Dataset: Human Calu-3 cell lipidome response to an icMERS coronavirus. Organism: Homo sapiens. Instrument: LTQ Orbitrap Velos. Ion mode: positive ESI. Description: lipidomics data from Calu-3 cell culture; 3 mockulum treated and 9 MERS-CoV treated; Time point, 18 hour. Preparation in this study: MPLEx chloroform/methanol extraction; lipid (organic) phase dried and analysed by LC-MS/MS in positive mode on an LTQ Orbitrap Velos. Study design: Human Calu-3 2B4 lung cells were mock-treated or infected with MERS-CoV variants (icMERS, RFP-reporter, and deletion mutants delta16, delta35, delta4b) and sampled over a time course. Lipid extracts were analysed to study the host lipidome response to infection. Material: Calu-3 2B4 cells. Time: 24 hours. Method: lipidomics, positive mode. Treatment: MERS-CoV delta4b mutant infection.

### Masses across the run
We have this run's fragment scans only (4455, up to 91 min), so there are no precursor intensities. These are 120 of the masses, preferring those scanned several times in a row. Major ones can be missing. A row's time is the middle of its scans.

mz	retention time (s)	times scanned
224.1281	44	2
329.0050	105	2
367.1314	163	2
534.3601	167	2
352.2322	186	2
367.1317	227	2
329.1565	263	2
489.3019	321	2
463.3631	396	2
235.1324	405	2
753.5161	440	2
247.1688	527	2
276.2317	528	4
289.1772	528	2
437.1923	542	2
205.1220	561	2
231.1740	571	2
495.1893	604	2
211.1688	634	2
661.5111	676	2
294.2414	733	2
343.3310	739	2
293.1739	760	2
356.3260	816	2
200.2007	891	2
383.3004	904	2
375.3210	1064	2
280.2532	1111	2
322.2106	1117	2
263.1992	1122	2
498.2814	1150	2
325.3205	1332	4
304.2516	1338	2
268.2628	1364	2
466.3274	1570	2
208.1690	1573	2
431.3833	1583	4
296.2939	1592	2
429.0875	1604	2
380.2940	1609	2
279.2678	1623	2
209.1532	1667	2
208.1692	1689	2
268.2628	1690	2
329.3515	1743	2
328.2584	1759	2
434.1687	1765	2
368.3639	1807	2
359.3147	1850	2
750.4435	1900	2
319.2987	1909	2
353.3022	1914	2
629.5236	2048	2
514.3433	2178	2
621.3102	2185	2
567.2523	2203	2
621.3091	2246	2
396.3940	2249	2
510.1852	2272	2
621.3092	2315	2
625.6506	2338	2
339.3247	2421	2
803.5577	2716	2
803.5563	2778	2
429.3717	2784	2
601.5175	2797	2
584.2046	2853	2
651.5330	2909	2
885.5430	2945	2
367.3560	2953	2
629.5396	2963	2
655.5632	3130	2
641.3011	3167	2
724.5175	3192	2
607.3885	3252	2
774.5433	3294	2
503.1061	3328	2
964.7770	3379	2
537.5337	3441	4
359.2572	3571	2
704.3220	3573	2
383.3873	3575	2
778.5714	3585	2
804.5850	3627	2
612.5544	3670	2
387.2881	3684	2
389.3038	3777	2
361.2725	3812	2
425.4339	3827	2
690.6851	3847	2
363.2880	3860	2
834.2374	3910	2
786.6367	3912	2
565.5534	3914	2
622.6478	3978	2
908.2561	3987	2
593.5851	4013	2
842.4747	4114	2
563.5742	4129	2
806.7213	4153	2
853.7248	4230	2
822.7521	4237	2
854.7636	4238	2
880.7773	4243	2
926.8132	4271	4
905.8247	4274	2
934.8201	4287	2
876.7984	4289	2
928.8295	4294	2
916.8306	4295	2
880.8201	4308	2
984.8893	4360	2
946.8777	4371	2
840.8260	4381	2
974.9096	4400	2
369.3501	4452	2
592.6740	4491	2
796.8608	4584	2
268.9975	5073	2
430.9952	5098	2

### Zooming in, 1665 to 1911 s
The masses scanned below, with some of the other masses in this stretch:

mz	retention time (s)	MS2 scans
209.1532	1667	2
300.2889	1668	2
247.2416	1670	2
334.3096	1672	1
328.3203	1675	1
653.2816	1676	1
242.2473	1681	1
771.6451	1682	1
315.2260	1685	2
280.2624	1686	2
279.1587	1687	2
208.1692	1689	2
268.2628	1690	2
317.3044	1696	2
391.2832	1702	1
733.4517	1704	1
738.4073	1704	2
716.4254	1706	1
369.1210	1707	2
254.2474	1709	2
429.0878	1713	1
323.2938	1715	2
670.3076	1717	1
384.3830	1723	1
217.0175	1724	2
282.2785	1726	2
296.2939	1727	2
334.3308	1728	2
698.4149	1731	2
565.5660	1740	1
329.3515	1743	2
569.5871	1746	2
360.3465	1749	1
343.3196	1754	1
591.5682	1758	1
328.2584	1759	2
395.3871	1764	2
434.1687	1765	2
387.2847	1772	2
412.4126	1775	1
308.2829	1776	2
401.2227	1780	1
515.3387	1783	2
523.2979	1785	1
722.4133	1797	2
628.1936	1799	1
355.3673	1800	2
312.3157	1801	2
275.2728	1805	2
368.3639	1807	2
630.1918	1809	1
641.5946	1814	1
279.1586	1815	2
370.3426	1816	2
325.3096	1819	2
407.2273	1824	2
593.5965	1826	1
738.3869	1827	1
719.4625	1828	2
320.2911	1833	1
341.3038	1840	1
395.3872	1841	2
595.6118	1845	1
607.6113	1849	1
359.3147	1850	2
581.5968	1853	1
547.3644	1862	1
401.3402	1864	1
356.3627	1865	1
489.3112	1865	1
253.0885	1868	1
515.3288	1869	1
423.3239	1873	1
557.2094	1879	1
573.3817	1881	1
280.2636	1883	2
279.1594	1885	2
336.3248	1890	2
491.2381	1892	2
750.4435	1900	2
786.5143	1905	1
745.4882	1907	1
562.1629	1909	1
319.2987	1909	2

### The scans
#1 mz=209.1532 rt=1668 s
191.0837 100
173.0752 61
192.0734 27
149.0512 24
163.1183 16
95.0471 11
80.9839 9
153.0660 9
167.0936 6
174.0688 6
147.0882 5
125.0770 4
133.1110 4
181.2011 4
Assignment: The ion is C13H21O2+. A better scan would help confirm this. Much of the strong signal is not assigned to this ion.

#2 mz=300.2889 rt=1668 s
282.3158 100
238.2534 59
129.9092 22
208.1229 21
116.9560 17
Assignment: The ion is C18H38NO2+.

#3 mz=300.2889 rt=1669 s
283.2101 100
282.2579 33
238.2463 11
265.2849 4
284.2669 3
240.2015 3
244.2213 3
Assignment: The ion is C18H38NO2+. Much of the strong signal is not assigned to this ion.

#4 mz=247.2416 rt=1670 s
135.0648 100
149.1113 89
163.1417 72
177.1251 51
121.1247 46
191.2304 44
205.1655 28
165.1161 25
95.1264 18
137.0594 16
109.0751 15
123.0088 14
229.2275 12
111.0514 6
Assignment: The ion is C18H31+. A better scan would help confirm this. Much of the strong signal is not assigned to this ion.

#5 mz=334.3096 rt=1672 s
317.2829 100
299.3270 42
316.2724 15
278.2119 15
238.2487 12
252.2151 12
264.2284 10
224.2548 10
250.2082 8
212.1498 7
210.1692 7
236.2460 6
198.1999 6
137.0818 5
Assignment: Tentative composition C22H40NO+.

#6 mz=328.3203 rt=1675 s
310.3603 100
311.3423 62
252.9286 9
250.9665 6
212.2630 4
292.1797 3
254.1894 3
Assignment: Tentative composition C20H42NO2+. Much of the strong signal is not assigned to this ion.

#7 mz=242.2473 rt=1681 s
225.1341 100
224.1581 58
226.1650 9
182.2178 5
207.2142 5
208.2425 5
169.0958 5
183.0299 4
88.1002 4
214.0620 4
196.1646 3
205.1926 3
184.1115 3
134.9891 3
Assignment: Tentative composition C15H32NO+. A better scan would help confirm this.

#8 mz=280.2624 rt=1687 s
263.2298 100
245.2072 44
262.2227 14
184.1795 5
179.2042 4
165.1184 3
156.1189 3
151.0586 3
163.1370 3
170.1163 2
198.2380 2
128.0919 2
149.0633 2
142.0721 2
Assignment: Tentative composition C18H34NO+. Much of the strong signal is not assigned to this ion.

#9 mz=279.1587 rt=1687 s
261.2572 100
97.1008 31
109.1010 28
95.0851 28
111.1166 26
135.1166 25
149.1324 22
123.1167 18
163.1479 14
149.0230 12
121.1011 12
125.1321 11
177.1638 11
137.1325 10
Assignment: C16H23O4+; most likely C16H22O4 as [M+H]+. No structure assigned. (p = 0.95).
Fragment ions: m/z 177.1638 C13H21+; m/z 163.1479 C12H19+; m/z 149.1324 C11H17+; m/z 149.0230 C8H5O3+; m/z 137.1325 C10H17+; m/z 135.1166 C10H15+; m/z 125.1321 C9H17+; m/z 123.1167 C9H15+; m/z 121.1011 C9H13+; m/z 111.1166 C8H15+; m/z 109.1010 C8H13+; m/z 97.1008 C7H13+; m/z 95.0851 C7H11+
Ranked candidates for C16H22O4 [M+H]+: Dibutyl phthalate, CCCCOC(=O)c1ccccc1C(=O)OCCCC, p=11%; Diisobutyl phthalate, CC(C)COC(=O)c1ccccc1C(=O)OCC(C)C, p=3%; something else, p=86%

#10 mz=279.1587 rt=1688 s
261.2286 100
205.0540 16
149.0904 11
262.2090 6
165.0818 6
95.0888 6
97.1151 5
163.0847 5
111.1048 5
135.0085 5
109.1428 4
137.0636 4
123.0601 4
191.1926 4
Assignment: The ion is C16H23O4+. A better scan would help confirm this. Much of the strong signal is not assigned to this ion.

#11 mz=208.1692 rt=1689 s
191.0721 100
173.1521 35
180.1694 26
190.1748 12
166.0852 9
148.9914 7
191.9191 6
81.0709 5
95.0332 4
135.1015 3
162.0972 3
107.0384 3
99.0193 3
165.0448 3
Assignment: The ion is C13H22NO+. A better scan would help confirm this. Much of the strong signal is not assigned to this ion.

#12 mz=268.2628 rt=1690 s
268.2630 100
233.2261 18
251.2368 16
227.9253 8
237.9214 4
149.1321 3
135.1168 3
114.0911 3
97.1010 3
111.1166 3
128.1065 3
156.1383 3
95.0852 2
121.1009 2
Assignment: A weak lead: FA 17:1 amide, C17H33NO, [M+H]+. (p = 0.62).
Fragment ions: m/z 268.2630 C17H34NO+ precursor; m/z 251.2368 C17H31O+; m/z 233.2261 C17H29+; m/z 156.1383 C9H18NO+; m/z 135.1168 C10H15+; m/z 128.1065 C7H14NO+; m/z 121.1009 C9H13+; m/z 114.0911 C6H12NO+; m/z 111.1166 C8H15+; m/z 97.1010 C7H13+; m/z 95.0852 C7H11+

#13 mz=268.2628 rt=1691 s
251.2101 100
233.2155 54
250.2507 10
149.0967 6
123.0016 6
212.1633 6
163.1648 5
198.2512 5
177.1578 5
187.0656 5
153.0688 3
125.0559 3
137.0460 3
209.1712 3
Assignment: Tentative composition C17H34NO+. Much of the strong signal is not assigned to this ion.

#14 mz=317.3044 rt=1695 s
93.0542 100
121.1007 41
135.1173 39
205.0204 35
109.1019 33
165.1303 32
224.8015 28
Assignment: C19H41O3+; most likely C19H40O3 as [M+H]+. No structure assigned. (p = 0.70).
Fragment ions: m/z 135.1173 C10H15+; m/z 121.1007 C9H13+; m/z 109.1019 C8H13+; m/z 93.0542 C3H9O3+

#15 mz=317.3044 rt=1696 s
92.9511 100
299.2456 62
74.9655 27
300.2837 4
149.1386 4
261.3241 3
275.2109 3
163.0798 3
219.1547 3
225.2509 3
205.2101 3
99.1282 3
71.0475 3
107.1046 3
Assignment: The ion is C19H41O3+. A better scan would help confirm this. Much of the strong signal is not assigned to this ion.

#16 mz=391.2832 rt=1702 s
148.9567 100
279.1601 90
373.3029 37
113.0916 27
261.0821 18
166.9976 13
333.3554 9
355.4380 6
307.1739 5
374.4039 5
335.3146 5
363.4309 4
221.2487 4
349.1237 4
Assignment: Tentative composition C24H39O4+. Much of the strong signal is not assigned to this ion.

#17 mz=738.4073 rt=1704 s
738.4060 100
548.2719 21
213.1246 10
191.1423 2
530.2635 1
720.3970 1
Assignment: Formula candidates: C42H57N3NaO7+, score 0.24.

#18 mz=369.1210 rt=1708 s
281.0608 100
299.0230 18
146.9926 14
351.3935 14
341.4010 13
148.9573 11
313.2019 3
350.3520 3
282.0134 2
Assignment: Likely siloxane background ion. A better scan would help confirm this. (p = 0.93)

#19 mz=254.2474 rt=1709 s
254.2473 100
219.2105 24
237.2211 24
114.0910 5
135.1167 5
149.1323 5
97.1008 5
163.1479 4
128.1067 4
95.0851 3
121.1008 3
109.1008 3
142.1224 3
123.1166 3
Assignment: A weak lead: FA 16:1 amide, C16H31NO, [M+H]+. (p = 0.54).
Fragment ions: m/z 254.2473 C16H32NO+ precursor; m/z 237.2211 C16H29O+; m/z 219.2105 C16H27+; m/z 142.1224 C8H16NO+; m/z 135.1167 C10H15+; m/z 128.1067 C7H14NO+; m/z 123.1166 C9H15+; m/z 121.1008 C9H13+; m/z 114.0910 C6H12NO+; m/z 109.1008 C8H13+; m/z 97.1008 C7H13+; m/z 95.0851 C7H11+

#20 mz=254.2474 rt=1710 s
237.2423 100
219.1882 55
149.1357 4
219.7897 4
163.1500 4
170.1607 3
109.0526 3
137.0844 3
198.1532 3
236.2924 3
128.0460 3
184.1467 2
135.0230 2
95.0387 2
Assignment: The ion is C16H32NO+. A better scan would help confirm this. Much of the strong signal is not assigned to this ion.

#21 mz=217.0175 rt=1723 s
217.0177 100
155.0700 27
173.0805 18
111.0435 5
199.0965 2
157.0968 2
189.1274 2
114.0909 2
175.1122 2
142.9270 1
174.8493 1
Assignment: Not annotated.

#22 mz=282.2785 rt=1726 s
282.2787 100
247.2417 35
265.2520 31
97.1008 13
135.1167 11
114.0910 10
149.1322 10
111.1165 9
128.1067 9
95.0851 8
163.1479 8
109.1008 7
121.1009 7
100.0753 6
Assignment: A weak lead: FA 18:1 amide, C18H35NO, [M+H]+. (p = 0.61).
Fragment ions: m/z 282.2787 C18H36NO+ precursor; m/z 265.2520 C18H33O+; m/z 247.2417 C18H31+; m/z 149.1322 C11H17+; m/z 135.1167 C10H15+; m/z 128.1067 C7H14NO+; m/z 121.1009 C9H13+; m/z 114.0910 C6H12NO+; m/z 111.1165 C8H15+; m/z 109.1008 C8H13+; m/z 100.0753 C5H10NO+; m/z 97.1008 C7H13+; m/z 95.0851 C7H11+

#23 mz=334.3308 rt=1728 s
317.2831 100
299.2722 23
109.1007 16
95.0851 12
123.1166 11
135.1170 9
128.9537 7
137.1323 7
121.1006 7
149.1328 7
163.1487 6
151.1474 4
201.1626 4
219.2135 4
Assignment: Tentative composition C19H44NO3+. Another ion of the same compound would help confirm this.

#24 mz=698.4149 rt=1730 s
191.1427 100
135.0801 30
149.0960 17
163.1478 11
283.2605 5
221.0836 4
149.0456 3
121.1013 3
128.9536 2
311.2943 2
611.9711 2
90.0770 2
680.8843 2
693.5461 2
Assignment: Formula candidates: C42H56N3O6+, score 0.39. By mass alone: 163.1478 C12H19+, 149.0960 C10H13O+, 135.0801 C9H11O+.

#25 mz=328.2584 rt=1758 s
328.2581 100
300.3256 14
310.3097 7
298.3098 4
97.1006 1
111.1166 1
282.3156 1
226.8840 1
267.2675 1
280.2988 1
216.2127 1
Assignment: By mass alone: 111.1166 C8H15+, 97.1006 C7H13+.

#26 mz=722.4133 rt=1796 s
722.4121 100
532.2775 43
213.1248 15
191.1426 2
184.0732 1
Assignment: Tentatively Antioxidant TH-1790, Cc1cc(C(C)(C)C)c(O)c(C)c1Cn1c(=O)n(Cc2c(C)cc(C(C)(C)C)c(O)c2C)c(=O)n(Cc2c(C)cc(C(C)(C)C)c(O)c2C)c1=O (C42H57N3O6, [M+Na]+). (p = 0.57). Class: Benzene and substituted derivatives.
Fragment ions: m/z 722.4121 C42H57N3NaO6+ precursor; m/z 213.1248 C13H18NaO+; m/z 191.1426 C13H19O+
Ranked candidates for C42H57N3O6 [M+Na]+: Antioxidant TH-1790, Cc1cc(C(C)(C)C)c(O)c(C)c1Cn1c(=O)n(Cc2c(C)cc(C(C)(C)C)c(O)c2C)c(=O)n(Cc2c(C)cc(C(C)(C)C)c(O)c2C)c1=O, p=57%; CCc1cc(Cn2c(=O)n(Cc3cc(CC)c(O)c(C(C)(C)C)c3)c(=O)n(Cc3cc(CC)c(O)c(C(C)(C)C)c3)c2=O)cc(C(C)(C)C)c1O, p=4%; CC(C)c1cc(Cn2c(=O)n(Cc3cc(C(C)C)c(O)c(C(C)C)c3)c(=O)n(Cc3cc(C(C)C)c(O)c(C(C)C)c3)c2=O)cc(C(C)C)c1O, p=4%; something else, p=35%

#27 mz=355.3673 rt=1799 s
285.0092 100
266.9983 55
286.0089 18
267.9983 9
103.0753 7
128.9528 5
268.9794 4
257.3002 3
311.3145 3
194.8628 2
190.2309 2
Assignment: Likely siloxane background ion. (p = 0.95)

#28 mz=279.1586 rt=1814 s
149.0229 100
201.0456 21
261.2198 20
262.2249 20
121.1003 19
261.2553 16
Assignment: C16H23O4+; most likely C16H22O4 as [M+H]+. No structure assigned. (p = 0.76). Class: Benzene and substituted derivatives. A better scan would help confirm this.
Fragment ions: m/z 149.0229 C8H5O3+; m/z 121.1003 C9H13+
Ranked candidates for C16H22O4 [M+H]+: Dibutyl phthalate, CCCCOC(=O)c1ccccc1C(=O)OCCCC, p=9%; Diisobutyl phthalate, CC(C)COC(=O)c1ccccc1C(=O)OCC(C)C, p=3%; something else, p=88%

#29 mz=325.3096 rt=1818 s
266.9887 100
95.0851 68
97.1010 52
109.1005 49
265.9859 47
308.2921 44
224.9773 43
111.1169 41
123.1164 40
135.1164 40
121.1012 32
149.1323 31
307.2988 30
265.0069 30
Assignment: C21H41O2+; most likely C21H40O2 as [M+H]+. No structure assigned. (p = 0.71).
Fragment ions: m/z 307.2988 C21H39O+; m/z 149.1323 C11H17+; m/z 135.1164 C10H15+; m/z 123.1164 C9H15+; m/z 121.1012 C9H13+; m/z 111.1169 C8H15+; m/z 109.1005 C8H13+; m/z 97.1010 C7H13+; m/z 95.0851 C7H11+

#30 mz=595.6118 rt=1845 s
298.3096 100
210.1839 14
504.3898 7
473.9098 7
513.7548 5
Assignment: The ion is C38H79N2O2+. (p = 0.96).
Fragment ions: m/z 298.3096 C19H40NO+; m/z 210.1839 C13H24NO+

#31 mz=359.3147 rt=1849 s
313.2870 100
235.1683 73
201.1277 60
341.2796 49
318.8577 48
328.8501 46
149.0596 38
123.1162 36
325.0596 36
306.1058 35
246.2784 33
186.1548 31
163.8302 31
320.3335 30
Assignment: Tentative composition C21H43O4+.

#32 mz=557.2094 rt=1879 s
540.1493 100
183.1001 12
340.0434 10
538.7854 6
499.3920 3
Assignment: Tentative composition C28H38BrN4O3+. Much of the strong signal is not assigned to this ion.

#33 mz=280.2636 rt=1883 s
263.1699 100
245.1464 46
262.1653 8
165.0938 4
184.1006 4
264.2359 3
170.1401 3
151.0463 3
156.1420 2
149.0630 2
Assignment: Tentative composition C18H34NO+. A better scan would help confirm this. Much of the strong signal is not assigned to this ion.

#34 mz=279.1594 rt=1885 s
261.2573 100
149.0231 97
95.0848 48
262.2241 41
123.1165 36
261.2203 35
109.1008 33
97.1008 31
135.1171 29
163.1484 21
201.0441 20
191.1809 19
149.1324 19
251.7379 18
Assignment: C16H23O4+; most likely C16H22O4 as [M+H]+. No structure assigned. (p = 0.90). Class: Benzene and substituted derivatives.
Fragment ions: m/z 163.1484 C12H19+; m/z 149.1324 C11H17+; m/z 149.0231 C8H5O3+; m/z 135.1171 C10H15+; m/z 123.1165 C9H15+; m/z 109.1008 C8H13+; m/z 97.1008 C7H13+; m/z 95.0848 C7H11+

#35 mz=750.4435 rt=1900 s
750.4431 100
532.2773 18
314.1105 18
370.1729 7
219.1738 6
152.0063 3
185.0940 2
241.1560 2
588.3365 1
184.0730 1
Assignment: C44H61N3NaO6+; most likely C44H61N3O6 as [M+Na]+. No structure assigned. (p = 0.86).
Fragment ions: m/z 750.4431 C44H61N3NaO6+ precursor; m/z 370.1729 C18H25N3NaO4+; m/z 314.1105 C14H17N3NaO4+; m/z 241.1560 C15H22NaO+; m/z 219.1738 C15H23O+; m/z 185.0940 C11H14NaO+; m/z 152.0063 C3H3N3NaO3+
Ranked candidates for C44H61N3O6 [M+Na]+: CC(C)(C)c1cc(Cn2c(=O)n(Cc3cc(C(C)(C)C)c(O)c(C(C)(C)C)c3)c(=O)n(Cc3cc(C(C)(C)C)c(O)c(C(C)(C)C)c3)c2=O)ccc1O, p=24%; CCCCc1cc(O)ccc1Cn1c(=O)n(Cc2cc(CCCC)c(O)c(CCCC)c2)c(=O)n(Cc2cc(CCCC)c(O)c(CCCC)c2)c1=O, p=3%; something else, p=73%

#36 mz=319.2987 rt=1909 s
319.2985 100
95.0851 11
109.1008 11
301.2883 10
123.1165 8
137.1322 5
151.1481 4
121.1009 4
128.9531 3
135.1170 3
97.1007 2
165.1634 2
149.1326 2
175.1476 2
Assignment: The ion is C22H39O+. (p = 1.00). Class: Fatty Acyls.
Fragment ions: m/z 319.2985 C22H39O+ precursor; m/z 301.2883 C22H37+; m/z 175.1476 C13H19+; m/z 165.1634 C12H21+; m/z 151.1481 C11H19+; m/z 149.1326 C11H17+; m/z 137.1322 C10H17+; m/z 135.1170 C10H15+; m/z 123.1165 C9H15+; m/z 121.1009 C9H13+; m/z 109.1008 C8H13+; m/z 97.1007 C7H13+; m/z 95.0851 C7H11+

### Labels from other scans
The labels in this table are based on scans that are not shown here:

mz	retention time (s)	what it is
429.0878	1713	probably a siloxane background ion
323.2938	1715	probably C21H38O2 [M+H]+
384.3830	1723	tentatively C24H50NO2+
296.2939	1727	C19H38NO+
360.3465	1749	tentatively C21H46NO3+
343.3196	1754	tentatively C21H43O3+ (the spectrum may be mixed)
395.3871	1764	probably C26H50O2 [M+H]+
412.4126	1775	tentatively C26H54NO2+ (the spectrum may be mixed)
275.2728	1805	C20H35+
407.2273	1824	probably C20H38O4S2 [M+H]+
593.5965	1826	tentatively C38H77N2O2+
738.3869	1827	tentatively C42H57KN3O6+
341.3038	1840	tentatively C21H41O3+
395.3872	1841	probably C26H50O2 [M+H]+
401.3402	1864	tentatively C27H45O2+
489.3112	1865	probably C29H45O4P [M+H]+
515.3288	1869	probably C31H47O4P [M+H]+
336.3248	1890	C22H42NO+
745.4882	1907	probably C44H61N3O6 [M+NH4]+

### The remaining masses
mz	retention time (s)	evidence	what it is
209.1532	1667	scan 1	probably C13H21O2+ (the spectrum may be mixed)
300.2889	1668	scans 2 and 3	probably C18H38NO2+
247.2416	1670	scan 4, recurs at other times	probably C18H31+ (the spectrum may be mixed) (perhaps background, or a peak's tail)
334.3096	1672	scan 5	tentatively C22H40NO+
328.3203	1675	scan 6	tentatively C20H42NO2+ (the spectrum may be mixed)
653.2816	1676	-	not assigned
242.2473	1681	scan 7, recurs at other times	tentatively C15H32NO+ (perhaps background, or a peak's tail)
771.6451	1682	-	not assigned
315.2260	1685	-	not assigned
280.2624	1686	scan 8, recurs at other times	tentatively C18H34NO+ (the spectrum may be mixed) (perhaps background, or a peak's tail)
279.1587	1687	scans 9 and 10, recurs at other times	probably C16H22O4 [M+H]+ (perhaps background, or a peak's tail)
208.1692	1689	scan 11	probably C13H22NO+ (the spectrum may be mixed)
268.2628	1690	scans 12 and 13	tentatively FA 17:1 amide, C17H33NO [M+H]+, usually a lab contaminant
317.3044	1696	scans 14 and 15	probably C19H40O3 [M+H]+
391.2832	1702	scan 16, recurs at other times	tentatively C24H39O4+ (the spectrum may be mixed) (perhaps background, or a peak's tail)
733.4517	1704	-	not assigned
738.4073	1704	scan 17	not assigned
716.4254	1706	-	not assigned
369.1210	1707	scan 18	probably a siloxane background ion
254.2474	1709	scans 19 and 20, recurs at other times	tentatively FA 16:1 amide, C16H31NO [M+H]+ (perhaps background, or a peak's tail)
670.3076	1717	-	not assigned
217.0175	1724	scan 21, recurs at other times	not assigned (perhaps background, or a peak's tail)
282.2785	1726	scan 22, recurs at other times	tentatively FA 18:1 amide, C18H35NO [M+H]+, usually a lab contaminant (perhaps background, or a peak's tail)
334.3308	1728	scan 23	tentatively C19H44NO3+
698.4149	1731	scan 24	not assigned
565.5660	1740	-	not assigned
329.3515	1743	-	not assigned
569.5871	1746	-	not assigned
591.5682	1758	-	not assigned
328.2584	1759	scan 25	not assigned
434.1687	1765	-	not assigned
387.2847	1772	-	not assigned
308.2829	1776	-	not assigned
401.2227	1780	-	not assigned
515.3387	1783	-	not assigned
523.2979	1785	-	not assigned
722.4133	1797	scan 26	tentatively Antioxidant TH-1790, C42H57N3O6 [M+Na]+, usually a lab contaminant
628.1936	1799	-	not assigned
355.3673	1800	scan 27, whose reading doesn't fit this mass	not assigned
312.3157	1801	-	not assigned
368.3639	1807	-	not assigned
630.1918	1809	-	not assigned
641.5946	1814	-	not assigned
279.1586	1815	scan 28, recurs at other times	probably C16H22O4 [M+H]+ (perhaps background, or a peak's tail)
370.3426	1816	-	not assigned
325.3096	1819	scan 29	probably C21H40O2 [M+H]+
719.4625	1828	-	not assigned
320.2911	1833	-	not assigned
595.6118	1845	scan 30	C38H79N2O2+
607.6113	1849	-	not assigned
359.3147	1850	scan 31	tentatively C21H43O4+
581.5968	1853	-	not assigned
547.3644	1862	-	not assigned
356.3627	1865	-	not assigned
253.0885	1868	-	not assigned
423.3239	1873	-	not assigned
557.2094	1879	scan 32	tentatively C28H38BrN4O3+ (the spectrum may be mixed)
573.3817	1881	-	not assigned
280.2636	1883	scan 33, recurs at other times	tentatively C18H34NO+ (the spectrum may be mixed) (perhaps background, or a peak's tail)
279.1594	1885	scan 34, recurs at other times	probably C16H22O4 [M+H]+ (perhaps background, or a peak's tail)
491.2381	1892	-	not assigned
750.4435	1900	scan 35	probably C44H61N3O6 [M+Na]+
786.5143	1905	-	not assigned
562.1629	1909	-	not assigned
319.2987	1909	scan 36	C22H39O+